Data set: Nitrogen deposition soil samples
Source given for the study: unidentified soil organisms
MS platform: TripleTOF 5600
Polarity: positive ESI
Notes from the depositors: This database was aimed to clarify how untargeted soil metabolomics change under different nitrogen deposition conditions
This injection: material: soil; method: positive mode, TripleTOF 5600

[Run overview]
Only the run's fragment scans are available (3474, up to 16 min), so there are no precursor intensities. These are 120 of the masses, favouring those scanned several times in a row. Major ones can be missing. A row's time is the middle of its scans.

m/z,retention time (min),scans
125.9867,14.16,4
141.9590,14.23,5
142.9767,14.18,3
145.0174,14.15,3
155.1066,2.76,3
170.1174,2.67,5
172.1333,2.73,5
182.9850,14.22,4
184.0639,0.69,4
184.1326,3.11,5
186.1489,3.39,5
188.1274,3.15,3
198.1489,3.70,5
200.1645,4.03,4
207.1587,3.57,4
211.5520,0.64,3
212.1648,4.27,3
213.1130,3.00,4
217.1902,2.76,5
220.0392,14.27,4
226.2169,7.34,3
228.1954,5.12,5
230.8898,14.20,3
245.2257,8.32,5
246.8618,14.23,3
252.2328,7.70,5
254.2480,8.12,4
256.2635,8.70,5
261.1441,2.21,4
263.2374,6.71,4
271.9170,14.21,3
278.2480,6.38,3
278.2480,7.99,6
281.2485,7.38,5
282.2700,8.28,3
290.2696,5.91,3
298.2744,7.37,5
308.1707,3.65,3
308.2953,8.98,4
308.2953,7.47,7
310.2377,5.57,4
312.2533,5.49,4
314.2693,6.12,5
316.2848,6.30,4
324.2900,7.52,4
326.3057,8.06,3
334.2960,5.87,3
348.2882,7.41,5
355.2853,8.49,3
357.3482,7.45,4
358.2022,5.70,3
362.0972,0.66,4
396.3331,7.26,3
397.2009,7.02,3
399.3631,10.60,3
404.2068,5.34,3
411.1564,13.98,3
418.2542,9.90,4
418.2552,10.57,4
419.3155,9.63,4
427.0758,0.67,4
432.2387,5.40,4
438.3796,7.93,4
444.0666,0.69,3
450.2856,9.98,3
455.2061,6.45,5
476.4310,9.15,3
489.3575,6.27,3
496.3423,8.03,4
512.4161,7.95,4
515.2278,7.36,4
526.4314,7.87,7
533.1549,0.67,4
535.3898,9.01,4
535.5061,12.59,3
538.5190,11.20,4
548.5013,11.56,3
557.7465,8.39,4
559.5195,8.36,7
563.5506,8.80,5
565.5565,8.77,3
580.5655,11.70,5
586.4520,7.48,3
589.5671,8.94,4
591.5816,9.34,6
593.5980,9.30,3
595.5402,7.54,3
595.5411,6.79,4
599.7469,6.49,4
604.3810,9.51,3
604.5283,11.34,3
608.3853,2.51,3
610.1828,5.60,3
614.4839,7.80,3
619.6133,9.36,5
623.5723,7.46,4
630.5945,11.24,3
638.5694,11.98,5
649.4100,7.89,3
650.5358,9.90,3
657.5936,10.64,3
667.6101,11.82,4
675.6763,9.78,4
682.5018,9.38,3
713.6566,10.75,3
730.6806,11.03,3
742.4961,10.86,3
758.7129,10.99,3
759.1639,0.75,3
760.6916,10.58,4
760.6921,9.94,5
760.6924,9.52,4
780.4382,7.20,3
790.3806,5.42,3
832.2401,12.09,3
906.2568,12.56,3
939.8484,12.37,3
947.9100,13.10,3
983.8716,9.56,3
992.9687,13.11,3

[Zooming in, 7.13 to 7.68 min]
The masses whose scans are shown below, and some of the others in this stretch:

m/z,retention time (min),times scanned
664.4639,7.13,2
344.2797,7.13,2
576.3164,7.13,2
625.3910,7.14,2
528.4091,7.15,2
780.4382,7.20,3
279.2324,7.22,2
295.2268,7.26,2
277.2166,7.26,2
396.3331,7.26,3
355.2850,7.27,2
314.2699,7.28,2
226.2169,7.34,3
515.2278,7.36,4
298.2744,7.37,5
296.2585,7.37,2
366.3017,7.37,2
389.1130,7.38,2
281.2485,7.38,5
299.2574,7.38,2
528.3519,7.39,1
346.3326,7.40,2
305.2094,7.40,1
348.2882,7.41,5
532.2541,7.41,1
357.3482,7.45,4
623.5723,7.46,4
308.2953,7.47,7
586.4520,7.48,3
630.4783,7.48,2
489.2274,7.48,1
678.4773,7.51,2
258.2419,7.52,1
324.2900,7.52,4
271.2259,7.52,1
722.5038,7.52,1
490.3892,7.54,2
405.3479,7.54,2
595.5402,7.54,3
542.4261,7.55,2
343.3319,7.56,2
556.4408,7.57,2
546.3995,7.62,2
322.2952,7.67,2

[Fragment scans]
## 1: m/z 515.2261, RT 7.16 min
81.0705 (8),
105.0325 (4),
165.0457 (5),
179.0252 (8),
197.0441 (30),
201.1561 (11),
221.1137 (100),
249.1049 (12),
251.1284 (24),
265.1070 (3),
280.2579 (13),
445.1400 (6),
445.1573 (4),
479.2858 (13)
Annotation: Tentative composition C26H36NaO9+.
Peak assignments:
81.0705 C6H9+
197.0441 C9H9O5+
221.1137 C11H18NaO3+
251.1284 C14H19O4+

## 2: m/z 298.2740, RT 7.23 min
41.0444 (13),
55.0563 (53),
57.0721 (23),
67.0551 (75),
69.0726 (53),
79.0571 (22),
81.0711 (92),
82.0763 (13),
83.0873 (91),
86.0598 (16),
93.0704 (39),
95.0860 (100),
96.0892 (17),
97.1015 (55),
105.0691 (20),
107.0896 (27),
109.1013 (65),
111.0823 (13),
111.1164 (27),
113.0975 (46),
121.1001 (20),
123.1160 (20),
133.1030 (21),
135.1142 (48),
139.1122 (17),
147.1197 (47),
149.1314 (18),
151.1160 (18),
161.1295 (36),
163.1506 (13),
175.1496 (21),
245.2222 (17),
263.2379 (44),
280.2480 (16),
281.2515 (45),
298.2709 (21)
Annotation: Ion formula C18H36NO2+; adduct and structure open. Another ion of the same compound would help confirm this.

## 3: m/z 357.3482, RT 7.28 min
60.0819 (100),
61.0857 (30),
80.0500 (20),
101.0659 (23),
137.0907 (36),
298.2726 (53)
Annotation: Tentative composition C21H45N2O2+. A better scan would help confirm this.
Peak assignments:
60.0819 C3H10N+
80.0500 C5H6N+
298.2726 C18H36NO2+ loss of C3H9N

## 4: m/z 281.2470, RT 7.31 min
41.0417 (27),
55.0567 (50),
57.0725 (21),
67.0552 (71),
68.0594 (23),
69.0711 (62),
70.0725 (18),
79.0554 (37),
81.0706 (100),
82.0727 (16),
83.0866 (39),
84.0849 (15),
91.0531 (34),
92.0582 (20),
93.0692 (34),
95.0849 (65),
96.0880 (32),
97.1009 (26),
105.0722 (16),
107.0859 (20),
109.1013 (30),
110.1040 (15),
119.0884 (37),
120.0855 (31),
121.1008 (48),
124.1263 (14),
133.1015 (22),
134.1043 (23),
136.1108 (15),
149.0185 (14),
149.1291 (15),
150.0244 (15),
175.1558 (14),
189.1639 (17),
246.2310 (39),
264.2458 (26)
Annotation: Ion formula C18H33O2+; adduct and structure open.
Peak assignments:
67.0552 C5H7+
69.0711 C5H9+
79.0554 C6H7+
81.0706 C6H9+
83.0866 C6H11+
91.0531 C7H7+
93.0692 C7H9+
95.0849 C7H11+
97.1009 C7H13+
107.0859 C8H11+
109.1013 C8H13+
121.1008 C9H13+
133.1015 C10H13+

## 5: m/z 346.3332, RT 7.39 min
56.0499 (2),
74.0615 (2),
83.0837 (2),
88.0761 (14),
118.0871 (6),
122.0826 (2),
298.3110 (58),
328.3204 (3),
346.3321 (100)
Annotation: Ion formula C20H44NO3+; adduct and structure open. Class: Organonitrogen compounds.
Peak assignments:
88.0761 C4H10NO+
118.0871 C5H12NO2+
298.3110 C19H40NO+ loss of CH4O2
328.3204 C20H42NO2+ loss of H2O
346.3321 precursor
Ranked candidates for C20H44NO3 [M]+:
CCCCCCCCCCCCCCCC[N+](O)(CCO)CCO (in silico) 18%
something else 82%

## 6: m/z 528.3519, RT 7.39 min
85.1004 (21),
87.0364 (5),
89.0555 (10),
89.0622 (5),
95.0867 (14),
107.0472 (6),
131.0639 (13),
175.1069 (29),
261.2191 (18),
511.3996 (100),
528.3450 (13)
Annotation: Fragments with one fitting formula: 95.0867 C7H11+, 85.1004 C6H13+.

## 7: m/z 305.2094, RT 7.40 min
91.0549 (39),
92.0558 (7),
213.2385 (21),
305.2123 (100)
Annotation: Ion formula C17H30NaO3+; adduct and structure open. Another ion of the same compound would help confirm this.
Peak assignments:
91.0549 C7H7+
305.2123 precursor

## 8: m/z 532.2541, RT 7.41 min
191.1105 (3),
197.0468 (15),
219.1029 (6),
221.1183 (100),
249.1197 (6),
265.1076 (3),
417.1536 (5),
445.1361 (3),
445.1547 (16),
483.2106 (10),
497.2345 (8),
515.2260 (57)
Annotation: Mass differences fit NH3 to 515.2260.

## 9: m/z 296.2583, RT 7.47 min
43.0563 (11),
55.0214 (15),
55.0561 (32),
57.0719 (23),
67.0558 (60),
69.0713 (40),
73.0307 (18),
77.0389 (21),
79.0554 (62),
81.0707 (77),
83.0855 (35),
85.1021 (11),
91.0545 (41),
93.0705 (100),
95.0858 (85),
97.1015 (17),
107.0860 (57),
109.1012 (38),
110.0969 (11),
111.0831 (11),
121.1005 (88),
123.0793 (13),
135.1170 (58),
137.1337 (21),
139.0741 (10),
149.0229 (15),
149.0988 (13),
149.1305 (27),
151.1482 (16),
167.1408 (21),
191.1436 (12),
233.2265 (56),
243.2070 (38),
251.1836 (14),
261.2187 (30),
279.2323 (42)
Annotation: Ion formula C18H34NO2+; adduct and structure open.
Peak assignments:
77.0389 C6H5+
79.0554 C6H7+
81.0707 C6H9+
83.0855 C6H11+
85.1021 C6H13+
91.0545 C7H7+
93.0705 C7H9+
95.0858 C7H11+
97.1015 C7H13+
107.0860 C8H11+
109.1012 C8H13+
110.0969 C7H12N+
121.1005 C9H13+
123.0793 C8H11O+
135.1170 C10H15+
137.1337 C10H17+
151.1482 C11H19+
233.2265 C17H29+ loss of CH5NO2
279.2323 C18H31O2+ loss of NH3

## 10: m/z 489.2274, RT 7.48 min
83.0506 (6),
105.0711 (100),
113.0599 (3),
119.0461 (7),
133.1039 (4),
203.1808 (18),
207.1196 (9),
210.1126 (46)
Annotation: Ion formula C30H33O6+; adduct and structure open. Another ion of the same compound would help confirm this.
Peak assignments:
105.0711 C8H9+
203.1808 C15H23+

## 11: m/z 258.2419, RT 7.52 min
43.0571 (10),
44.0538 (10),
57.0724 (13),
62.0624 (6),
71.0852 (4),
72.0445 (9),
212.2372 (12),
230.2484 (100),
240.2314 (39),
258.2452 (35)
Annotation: Likely formula C15H31NO2 ([M+H]+, ion C15H32NO2+).
Peak assignments:
72.0445 C3H6NO+
212.2372 C14H30N+ loss of CH2O2
230.2484 C14H32NO+ loss of CO
240.2314 C15H30NO+ loss of H2O
258.2452 precursor
Ranked candidates for C15H31NO2 [M+H]+:
CCCCCCCCCCCCN(C=O)CCO (in silico) 20%
something else 80%

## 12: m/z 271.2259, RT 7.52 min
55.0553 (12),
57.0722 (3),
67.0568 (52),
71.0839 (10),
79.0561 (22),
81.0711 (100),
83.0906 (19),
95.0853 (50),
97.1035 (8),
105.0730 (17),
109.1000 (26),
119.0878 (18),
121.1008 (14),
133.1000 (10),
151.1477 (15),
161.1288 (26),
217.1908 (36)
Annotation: Fragments with one fitting formula: 95.0853 C7H11+, 81.0711 C6H9+, 55.0553 C4H7+.

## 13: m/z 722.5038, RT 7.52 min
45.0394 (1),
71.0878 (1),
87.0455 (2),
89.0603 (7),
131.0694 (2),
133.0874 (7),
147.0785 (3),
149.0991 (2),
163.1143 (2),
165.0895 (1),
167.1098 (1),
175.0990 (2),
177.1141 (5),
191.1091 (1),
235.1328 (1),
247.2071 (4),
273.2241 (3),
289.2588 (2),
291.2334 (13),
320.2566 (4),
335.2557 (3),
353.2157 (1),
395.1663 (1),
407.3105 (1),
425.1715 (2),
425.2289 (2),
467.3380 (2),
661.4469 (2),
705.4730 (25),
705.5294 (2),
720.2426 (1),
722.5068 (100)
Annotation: Tentative composition C37H72NO12+. Class: Phenol ethers.
Peak assignments:
89.0603 C4H9O2+
131.0694 C6H11O3+
177.1141 C11H15NO+•
235.1328 C14H19O3+
247.2071 C17H27O+
291.2334 C19H31O2+
320.2566 C20H34NO2+
335.2557 C21H35O3+
661.4469 C35H65O11+ loss of C2H7NO
705.4730 C37H69O12+ loss of NH3
722.5068 precursor

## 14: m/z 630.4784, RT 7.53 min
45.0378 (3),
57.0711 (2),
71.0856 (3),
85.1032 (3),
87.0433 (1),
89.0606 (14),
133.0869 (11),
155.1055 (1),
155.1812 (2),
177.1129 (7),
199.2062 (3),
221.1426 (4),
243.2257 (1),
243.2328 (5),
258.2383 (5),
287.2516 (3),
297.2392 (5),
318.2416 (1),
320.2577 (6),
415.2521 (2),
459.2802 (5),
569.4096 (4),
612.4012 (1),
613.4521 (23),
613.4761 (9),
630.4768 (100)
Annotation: Ion formula C31H68NO11+; adduct and structure open. Class: Organooxygen compounds.
Peak assignments:
57.0711 C4H9+
71.0856 C5H11+
87.0433 C4H7O2+
89.0606 C4H9O2+
133.0869 C6H13O3+
155.1055 C9H15O2+
177.1129 C8H17O4+
199.2062 C13H27O+
221.1426 C13H19NO2+•
243.2328 C15H31O2+
320.2577 C20H34NO2+
415.2521 C18H39O10+
459.2802 C20H43O11+
613.4521 C31H65O11+ loss of NH3
630.4768 precursor

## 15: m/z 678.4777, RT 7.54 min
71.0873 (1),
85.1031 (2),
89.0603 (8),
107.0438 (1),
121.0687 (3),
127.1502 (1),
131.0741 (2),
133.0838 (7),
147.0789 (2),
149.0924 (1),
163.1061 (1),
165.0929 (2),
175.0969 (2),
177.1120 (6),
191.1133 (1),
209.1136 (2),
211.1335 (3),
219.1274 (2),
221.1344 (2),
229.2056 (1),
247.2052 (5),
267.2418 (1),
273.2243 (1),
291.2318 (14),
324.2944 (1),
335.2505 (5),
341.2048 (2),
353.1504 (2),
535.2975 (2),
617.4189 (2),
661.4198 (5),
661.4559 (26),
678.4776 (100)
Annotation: Likely formula C35H64O11 ([M+NH4]+, ion C35H68NO11+).
Peak assignments:
89.0603 C4H9O2+
175.0969 C8H15O4+
177.1120 C8H17O4+
211.1335 C12H19O3+
247.2052 C17H27O+
291.2318 C19H31O2+
661.4559 C35H65O11+ loss of NH3
678.4776 precursor
Ranked candidates for C35H64O11 [M+NH4]+:
CCCCCCCCCc1ccc(OCCOCCOCCOCCOCCOCCOCCOCCOCCOCCO)cc1 49%
CCCCCCCCCc1ccccc1OCCOCCOCCOCCOCCOCCOCCOCCOCCOCCO 9%
CCC(C)CCC(CC)c1ccc(OCCOCCOCCOCCOCCOCCOCCOCCOCCOCCO)cc1 4%
CC(C)C(C)CC(C)(C)c1ccc(OCCOCCOCCOCCOCCOCCOCCOCCOCCOCCO)cc1 4%
something else 34%

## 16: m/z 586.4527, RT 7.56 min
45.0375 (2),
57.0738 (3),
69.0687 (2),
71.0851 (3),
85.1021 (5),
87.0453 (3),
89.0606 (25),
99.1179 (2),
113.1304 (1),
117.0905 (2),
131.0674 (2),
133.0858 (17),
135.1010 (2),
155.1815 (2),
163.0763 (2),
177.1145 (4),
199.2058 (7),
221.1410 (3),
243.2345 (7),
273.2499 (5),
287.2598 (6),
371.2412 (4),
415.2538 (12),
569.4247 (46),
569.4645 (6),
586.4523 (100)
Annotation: Likely formula C29H60O10 ([M+NH4]+, ion C29H64NO10+).
Peak assignments:
69.0687 C5H9+
71.0851 C5H11+
85.1021 C6H13+
87.0453 C4H7O2+
89.0606 C4H9O2+
117.0905 C6H13O2+
133.0858 C6H13O3+
199.2058 C13H27O+
287.2598 C17H35O3+
415.2538 C18H39O10+
569.4247 C29H61O10+ loss of NH3
586.4523 precursor
Ranked candidates for C29H60O10 [M+NH4]+:
CCCCCCCCCCCOCCOCCOCCOCCOCCOCCOCCOCCOCCO 49%
something else 51%

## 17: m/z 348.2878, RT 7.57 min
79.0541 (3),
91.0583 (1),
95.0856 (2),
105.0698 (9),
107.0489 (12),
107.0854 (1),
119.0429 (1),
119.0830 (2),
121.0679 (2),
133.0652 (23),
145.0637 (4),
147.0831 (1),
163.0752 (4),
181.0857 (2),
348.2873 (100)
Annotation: Fragments with one fitting formula: 107.0854 C8H11+, 105.0698 C8H9+, 95.0856 C7H11+, 79.0541 C6H7+. Formula candidates: C22H38NO2+ 0.32.

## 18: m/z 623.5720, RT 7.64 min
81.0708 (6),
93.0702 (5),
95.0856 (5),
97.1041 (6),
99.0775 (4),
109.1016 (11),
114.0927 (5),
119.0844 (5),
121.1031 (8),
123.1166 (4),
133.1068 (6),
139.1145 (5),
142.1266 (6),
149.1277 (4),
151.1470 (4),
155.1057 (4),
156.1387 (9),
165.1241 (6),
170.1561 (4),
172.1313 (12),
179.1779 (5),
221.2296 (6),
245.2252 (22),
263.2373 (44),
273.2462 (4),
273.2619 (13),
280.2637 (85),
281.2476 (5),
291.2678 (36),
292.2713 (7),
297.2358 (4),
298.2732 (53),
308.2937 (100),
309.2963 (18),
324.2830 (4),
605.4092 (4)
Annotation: Fragments with one fitting formula: 109.1016 C8H13+, 95.0856 C7H11+, 81.0708 C6H9+.

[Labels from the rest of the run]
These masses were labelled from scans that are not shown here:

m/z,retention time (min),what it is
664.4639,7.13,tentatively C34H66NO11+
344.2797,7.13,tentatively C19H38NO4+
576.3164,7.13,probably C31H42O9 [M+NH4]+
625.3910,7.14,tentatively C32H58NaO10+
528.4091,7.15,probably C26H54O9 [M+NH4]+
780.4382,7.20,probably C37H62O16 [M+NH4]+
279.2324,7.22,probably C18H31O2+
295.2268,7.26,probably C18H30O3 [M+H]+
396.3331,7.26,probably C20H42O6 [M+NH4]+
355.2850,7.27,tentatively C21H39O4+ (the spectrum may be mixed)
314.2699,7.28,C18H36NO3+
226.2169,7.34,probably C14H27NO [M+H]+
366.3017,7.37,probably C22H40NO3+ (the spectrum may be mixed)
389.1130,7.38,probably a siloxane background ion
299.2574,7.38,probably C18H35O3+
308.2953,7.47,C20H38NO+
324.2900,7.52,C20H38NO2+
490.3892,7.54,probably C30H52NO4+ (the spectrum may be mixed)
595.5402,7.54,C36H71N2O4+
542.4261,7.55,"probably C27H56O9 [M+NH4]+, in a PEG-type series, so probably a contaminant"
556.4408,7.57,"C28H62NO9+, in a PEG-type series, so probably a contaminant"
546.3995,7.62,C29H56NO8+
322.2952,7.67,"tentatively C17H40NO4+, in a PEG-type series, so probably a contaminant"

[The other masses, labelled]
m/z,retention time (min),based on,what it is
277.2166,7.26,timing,probably [M+H-H2O]+ of the molecule that gives 295.2268 (C18H30O3)
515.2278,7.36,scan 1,tentatively C26H36NaO9+
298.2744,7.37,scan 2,probably C18H36NO2+
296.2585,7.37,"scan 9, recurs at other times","C18H34NO2+ (perhaps background, or a peak's tail)"
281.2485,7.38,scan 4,C18H33O2+
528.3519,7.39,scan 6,no label
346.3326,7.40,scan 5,C20H44NO3+
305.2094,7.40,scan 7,probably C17H30NaO3+
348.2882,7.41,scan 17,no label
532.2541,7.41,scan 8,no label
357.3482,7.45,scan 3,tentatively C21H45N2O2+
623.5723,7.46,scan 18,no label
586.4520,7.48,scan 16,"probably C29H60O10 [M+NH4]+, in a PEG-type series, so probably a contaminant"
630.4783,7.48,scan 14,"C31H68NO11+, in a PEG-type series, so probably a contaminant"
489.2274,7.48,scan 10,probably C30H33O6+
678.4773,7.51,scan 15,probably C35H64O11 [M+NH4]+
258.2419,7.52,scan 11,probably C15H31NO2 [M+H]+
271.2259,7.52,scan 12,no label
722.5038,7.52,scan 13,tentatively C37H72NO12+
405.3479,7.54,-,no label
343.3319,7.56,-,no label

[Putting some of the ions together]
- At 7.26 min, 2 masses probably come from one molecule, C18H30O3: 295.2268 [M+H]+ and 277.2166 [M+H-H2O]+.